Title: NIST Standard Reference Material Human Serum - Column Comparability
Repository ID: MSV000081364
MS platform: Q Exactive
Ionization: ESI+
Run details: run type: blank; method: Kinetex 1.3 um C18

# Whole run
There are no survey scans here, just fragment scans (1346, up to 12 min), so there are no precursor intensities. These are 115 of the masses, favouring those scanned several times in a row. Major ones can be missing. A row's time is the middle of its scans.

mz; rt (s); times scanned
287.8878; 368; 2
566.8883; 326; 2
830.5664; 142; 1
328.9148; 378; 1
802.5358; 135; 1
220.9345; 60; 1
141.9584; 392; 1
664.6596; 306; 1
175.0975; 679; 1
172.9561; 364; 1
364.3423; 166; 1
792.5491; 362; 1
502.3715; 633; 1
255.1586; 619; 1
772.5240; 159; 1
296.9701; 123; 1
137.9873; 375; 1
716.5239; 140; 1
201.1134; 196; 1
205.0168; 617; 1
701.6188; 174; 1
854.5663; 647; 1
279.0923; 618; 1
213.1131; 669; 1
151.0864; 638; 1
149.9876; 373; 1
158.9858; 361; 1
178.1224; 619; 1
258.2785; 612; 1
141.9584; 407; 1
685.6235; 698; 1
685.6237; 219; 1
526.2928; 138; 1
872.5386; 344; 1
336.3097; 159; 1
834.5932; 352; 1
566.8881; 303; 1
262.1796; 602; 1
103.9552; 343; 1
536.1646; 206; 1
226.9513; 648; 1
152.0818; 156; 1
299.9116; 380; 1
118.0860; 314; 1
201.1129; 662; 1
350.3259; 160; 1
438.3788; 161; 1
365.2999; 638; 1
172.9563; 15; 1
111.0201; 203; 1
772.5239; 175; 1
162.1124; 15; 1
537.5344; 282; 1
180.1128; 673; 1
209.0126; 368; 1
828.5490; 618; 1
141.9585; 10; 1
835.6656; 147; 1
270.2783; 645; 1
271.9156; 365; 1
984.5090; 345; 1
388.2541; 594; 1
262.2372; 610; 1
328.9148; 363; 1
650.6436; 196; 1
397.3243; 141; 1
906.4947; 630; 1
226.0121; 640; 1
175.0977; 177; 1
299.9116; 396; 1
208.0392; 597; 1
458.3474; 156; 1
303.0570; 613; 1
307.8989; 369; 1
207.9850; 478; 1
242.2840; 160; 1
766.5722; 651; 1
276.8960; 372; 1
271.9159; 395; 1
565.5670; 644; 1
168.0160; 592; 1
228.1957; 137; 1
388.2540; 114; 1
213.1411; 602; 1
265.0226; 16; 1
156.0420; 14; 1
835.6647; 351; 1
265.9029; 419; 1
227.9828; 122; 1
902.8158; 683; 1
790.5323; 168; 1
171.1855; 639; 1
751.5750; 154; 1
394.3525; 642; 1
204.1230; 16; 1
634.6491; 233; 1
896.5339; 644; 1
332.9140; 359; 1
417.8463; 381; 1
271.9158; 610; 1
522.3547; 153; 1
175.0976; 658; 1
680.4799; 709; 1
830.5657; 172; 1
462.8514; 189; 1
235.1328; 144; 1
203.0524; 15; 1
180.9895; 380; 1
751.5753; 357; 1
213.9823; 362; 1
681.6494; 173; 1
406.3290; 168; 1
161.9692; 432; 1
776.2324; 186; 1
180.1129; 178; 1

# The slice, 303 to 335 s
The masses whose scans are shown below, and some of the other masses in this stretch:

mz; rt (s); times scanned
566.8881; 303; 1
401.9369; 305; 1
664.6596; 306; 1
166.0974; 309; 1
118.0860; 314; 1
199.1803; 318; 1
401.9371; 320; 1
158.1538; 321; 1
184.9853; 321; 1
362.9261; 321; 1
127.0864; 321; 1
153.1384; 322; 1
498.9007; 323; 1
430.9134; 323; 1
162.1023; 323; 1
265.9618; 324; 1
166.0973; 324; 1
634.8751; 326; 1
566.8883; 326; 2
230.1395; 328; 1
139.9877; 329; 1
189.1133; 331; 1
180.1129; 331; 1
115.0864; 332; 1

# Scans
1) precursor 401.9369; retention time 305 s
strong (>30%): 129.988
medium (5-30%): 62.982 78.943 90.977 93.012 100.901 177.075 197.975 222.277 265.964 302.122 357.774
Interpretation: Likely inorganic or metal-containing ion.

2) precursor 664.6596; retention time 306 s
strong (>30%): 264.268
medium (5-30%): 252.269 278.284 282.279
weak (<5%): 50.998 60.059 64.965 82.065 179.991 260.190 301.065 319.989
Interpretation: ceramide; Cer 18:1;O2/25:0; C43H85NO3; [M+H]+.
Fragment ions: 282.279 C18H36NO+; 278.284 C19H36N+; 264.268 C18H34N+; 252.269 C17H34N+

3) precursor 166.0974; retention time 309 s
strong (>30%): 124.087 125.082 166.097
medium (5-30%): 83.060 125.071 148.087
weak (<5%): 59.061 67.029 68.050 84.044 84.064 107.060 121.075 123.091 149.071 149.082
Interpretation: C8H12N3O+; most likely C8H11N3O as [M+H]+. No structure assigned.
Fragment ions: 166.097 C8H12N3O+ precursor; 148.087 C8H10N3+ loss of H2O; 125.071 C6H9N2O+ loss of C2H3N; 124.087 C6H10N3+ loss of C2H2O; 83.060 C4H7N2+ loss of C4H5NO
Chance of each structure for C8H11N3O [M+H]+: N-(2,5-dimethylpyrimidin-4-yl)acetamide, CC(=O)Nc1nc(C)ncc1C (in silico) (0.09); CC(=O)Nc1cnc(C)nc1C (in silico) (0.04); CC(=O)Nc1nc(C)cnc1C (in silico) (0.04); none of these (0.83)

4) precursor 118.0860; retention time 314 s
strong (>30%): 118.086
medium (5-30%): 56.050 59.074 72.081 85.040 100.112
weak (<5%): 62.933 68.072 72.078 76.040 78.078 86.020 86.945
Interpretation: Composition C5H12NO2+; not identified further.
Fragment ions: 118.086 C5H12NO2+ precursor; 76.040 C2H6NO2+ loss of C3H6; 72.081 C4H10N+ loss of CH2O2; 56.050 C3H6N+ loss of C2H6O2

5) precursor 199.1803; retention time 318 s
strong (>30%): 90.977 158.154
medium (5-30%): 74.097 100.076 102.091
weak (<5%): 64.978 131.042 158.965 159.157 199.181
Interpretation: Tentative composition C11H23N2O+.
Fragment ions: 199.181 C11H23N2O+ precursor; 158.154 C9H20NO+ loss of C2H3N; 102.091 C5H12NO+ loss of C6H11N; 100.076 C5H10NO+ loss of C6H13N; 74.097 C4H12N+

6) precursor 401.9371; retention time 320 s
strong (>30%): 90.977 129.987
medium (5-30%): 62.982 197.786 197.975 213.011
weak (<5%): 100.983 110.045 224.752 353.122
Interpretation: Likely inorganic or metal-containing ion.

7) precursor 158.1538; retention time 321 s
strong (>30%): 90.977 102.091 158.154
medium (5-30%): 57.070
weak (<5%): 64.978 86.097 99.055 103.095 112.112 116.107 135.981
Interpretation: C9H20NO+; most likely C9H19NO as [M+H]+. No structure assigned.

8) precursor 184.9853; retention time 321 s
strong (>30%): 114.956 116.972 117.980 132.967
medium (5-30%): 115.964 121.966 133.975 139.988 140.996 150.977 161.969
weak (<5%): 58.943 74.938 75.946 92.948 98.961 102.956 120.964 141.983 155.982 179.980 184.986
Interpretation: Likely inorganic or metal-containing ion.

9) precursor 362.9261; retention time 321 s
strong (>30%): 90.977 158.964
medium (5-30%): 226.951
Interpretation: Likely salt cluster ion.

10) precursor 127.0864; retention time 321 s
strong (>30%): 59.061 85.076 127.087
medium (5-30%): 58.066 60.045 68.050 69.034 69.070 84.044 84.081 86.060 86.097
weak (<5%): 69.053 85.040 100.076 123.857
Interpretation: C6H11N2O+; most likely C6H10N2O as [M+H]+. No structure assigned.
Fragment ions: 127.087 C6H11N2O+ precursor; 100.076 C5H10NO+ loss of HCN; 86.060 C4H8NO+ loss of C2H3N; 85.076 C4H9N2+ loss of C2H2O; 85.040 C3H5N2O+ loss of C3H6; 84.081 C5H10N+ loss of HNCO; 84.044 C4H6NO+ loss of C2H5N; 69.070 C5H9+ loss of CH2N2O; 69.034 C4H5O+ loss of C2H6N2; 68.050 C4H6N+ loss of C2H5NO; 60.045 C2H6NO+ loss of C4H5N; 59.061 C2H7N2+ loss of C4H4O; 58.066 C3H8N+ loss of C3H3NO
Chance of each structure for C6H10N2O [M+H]+: 2,4-dimethyl-4,5-dihydro-1H-pyrimidin-6-one, CC1=NC(C)CC(=O)N1 (0.26); 2-methyl-1,4,5,6-tetrahydro-1,3-diazepin-7-one, CC1=NCCCC(=O)N1 (0.06); none of these (0.68)

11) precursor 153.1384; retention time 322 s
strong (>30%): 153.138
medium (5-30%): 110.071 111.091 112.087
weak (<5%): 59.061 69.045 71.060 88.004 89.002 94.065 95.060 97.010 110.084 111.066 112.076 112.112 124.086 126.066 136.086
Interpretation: Composition C9H17N2+; not identified further. A better scan would help confirm this.

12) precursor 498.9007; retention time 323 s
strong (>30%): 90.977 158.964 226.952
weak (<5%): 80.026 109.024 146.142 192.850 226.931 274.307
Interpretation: Likely salt cluster ion.

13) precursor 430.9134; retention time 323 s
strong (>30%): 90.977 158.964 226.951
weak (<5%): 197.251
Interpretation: Likely salt cluster ion.

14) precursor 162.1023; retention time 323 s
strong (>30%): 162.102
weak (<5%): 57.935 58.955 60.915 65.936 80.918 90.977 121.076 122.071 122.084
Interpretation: Tentative composition C9H12N3+.

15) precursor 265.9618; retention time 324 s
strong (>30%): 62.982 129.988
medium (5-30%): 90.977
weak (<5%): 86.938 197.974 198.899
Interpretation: Likely inorganic or metal-containing ion.

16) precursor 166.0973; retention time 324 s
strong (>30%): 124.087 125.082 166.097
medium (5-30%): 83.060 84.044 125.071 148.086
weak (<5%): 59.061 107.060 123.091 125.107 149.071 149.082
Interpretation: C8H12N3O+; most likely C8H11N3O as [M+H]+. No structure assigned.
Fragment ions: 166.097 C8H12N3O+ precursor; 148.086 C8H10N3+ loss of H2O; 125.071 C6H9N2O+ loss of C2H3N; 124.087 C6H10N3+ loss of C2H2O; 84.044 C4H6NO+ loss of C4H6N2; 83.060 C4H7N2+ loss of C4H5NO
Chance of each structure for C8H11N3O [M+H]+: N-(2,5-dimethylpyrimidin-4-yl)acetamide, CC(=O)Nc1nc(C)ncc1C (in silico) (0.09); CC(=O)Nc1cnc(C)nc1C (in silico) (0.04); CC(=O)Nc1nc(C)cnc1C (in silico) (0.04); none of these (0.83)

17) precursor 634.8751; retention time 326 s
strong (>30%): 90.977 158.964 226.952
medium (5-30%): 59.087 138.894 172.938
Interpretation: Likely salt cluster ion.

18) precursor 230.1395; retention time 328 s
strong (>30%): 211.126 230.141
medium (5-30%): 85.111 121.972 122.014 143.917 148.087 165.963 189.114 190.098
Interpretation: Tentative composition C12H16N5+. Another ion of the same compound would help confirm this.

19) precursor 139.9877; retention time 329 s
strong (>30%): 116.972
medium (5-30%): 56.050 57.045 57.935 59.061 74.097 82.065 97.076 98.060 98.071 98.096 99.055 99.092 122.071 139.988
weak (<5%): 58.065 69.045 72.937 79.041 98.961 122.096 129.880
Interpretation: Probably not a sample metabolite as such: nickel adduct ion, NiC4H6N2+.

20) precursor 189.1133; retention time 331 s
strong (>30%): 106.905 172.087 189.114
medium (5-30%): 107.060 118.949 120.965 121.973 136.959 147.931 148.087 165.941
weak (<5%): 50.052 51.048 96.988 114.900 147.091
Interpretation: Tentative composition C10H13N4+. A better scan would help confirm this.

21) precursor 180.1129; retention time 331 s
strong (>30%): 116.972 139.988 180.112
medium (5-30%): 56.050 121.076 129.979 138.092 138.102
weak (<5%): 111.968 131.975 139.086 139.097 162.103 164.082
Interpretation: Composition C9H14N3O+; not identified further. A better scan would help confirm this.

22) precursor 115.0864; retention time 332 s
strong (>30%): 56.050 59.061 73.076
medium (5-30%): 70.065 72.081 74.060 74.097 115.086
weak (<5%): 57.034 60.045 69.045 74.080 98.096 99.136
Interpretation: C5H11N2O+; most likely C5H10N2O as [M+H]+. No structure assigned.
Fragment ions: 115.086 C5H11N2O+ precursor; 74.060 C3H8NO+ loss of C2H3N; 73.076 C3H9N2+ loss of C2H2O; 72.081 C4H10N+ loss of HNCO; 70.065 C4H8N+ loss of CH3NO; 59.061 C2H7N2+ loss of C3H4O; 56.050 C3H6N+ loss of C2H5NO
Chance of each structure for C5H10N2O [M+H]+: N-(1-aminopropylidene)acetamide, CCC(N)=NC(C)=O (0.12); N-ethanimidoyl-N-methylacetamide, CC(=N)N(C)C(C)=O (0.05); none of these (0.83)

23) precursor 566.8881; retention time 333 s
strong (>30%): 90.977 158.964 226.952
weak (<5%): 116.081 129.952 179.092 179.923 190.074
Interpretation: Likely salt cluster ion.

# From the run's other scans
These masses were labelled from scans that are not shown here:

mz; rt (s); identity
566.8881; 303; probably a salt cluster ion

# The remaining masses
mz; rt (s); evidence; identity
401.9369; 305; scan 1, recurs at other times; probably an inorganic or metal-containing ion (perhaps background, or a peak's tail)
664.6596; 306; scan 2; Cer 18:1;O2/25:0, C43H85NO3 [M+H]+
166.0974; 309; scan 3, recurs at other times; probably C8H11N3O [M+H]+ (perhaps background, or a peak's tail)
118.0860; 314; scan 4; C5H12NO2+
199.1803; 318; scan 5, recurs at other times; tentatively C11H23N2O+ (perhaps background, or a peak's tail)
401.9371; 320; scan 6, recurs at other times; probably an inorganic or metal-containing ion (perhaps background, or a peak's tail)
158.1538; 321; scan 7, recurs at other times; probably C9H19NO [M+H]+ (perhaps background, or a peak's tail)
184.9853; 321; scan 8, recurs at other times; probably an inorganic or metal-containing ion (perhaps background, or a peak's tail)
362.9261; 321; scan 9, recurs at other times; probably a salt cluster ion (perhaps background, or a peak's tail)
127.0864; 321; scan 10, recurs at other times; probably C6H10N2O [M+H]+ (perhaps background, or a peak's tail)
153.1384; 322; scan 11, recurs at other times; probably C9H17N2+ (perhaps background, or a peak's tail)
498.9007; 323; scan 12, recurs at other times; probably a salt cluster ion (perhaps background, or a peak's tail)
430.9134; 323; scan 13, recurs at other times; probably a salt cluster ion (perhaps background, or a peak's tail)
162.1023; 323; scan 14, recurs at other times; tentatively C9H12N3+ (perhaps background, or a peak's tail)
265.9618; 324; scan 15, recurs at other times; probably an inorganic or metal-containing ion (perhaps background, or a peak's tail)
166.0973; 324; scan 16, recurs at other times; probably C8H11N3O [M+H]+ (perhaps background, or a peak's tail)
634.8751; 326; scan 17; probably a salt cluster ion
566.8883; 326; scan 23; probably a salt cluster ion
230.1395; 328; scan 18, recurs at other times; tentatively C12H16N5+ (perhaps background, or a peak's tail)
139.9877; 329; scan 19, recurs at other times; probably a nickel adduct ion (perhaps background, or a peak's tail)
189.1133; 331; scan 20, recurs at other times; tentatively C10H13N4+ (perhaps background, or a peak's tail)
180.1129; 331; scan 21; probably C9H14N3O+
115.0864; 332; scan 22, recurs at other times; probably C5H10N2O [M+H]+ (perhaps background, or a peak's tail)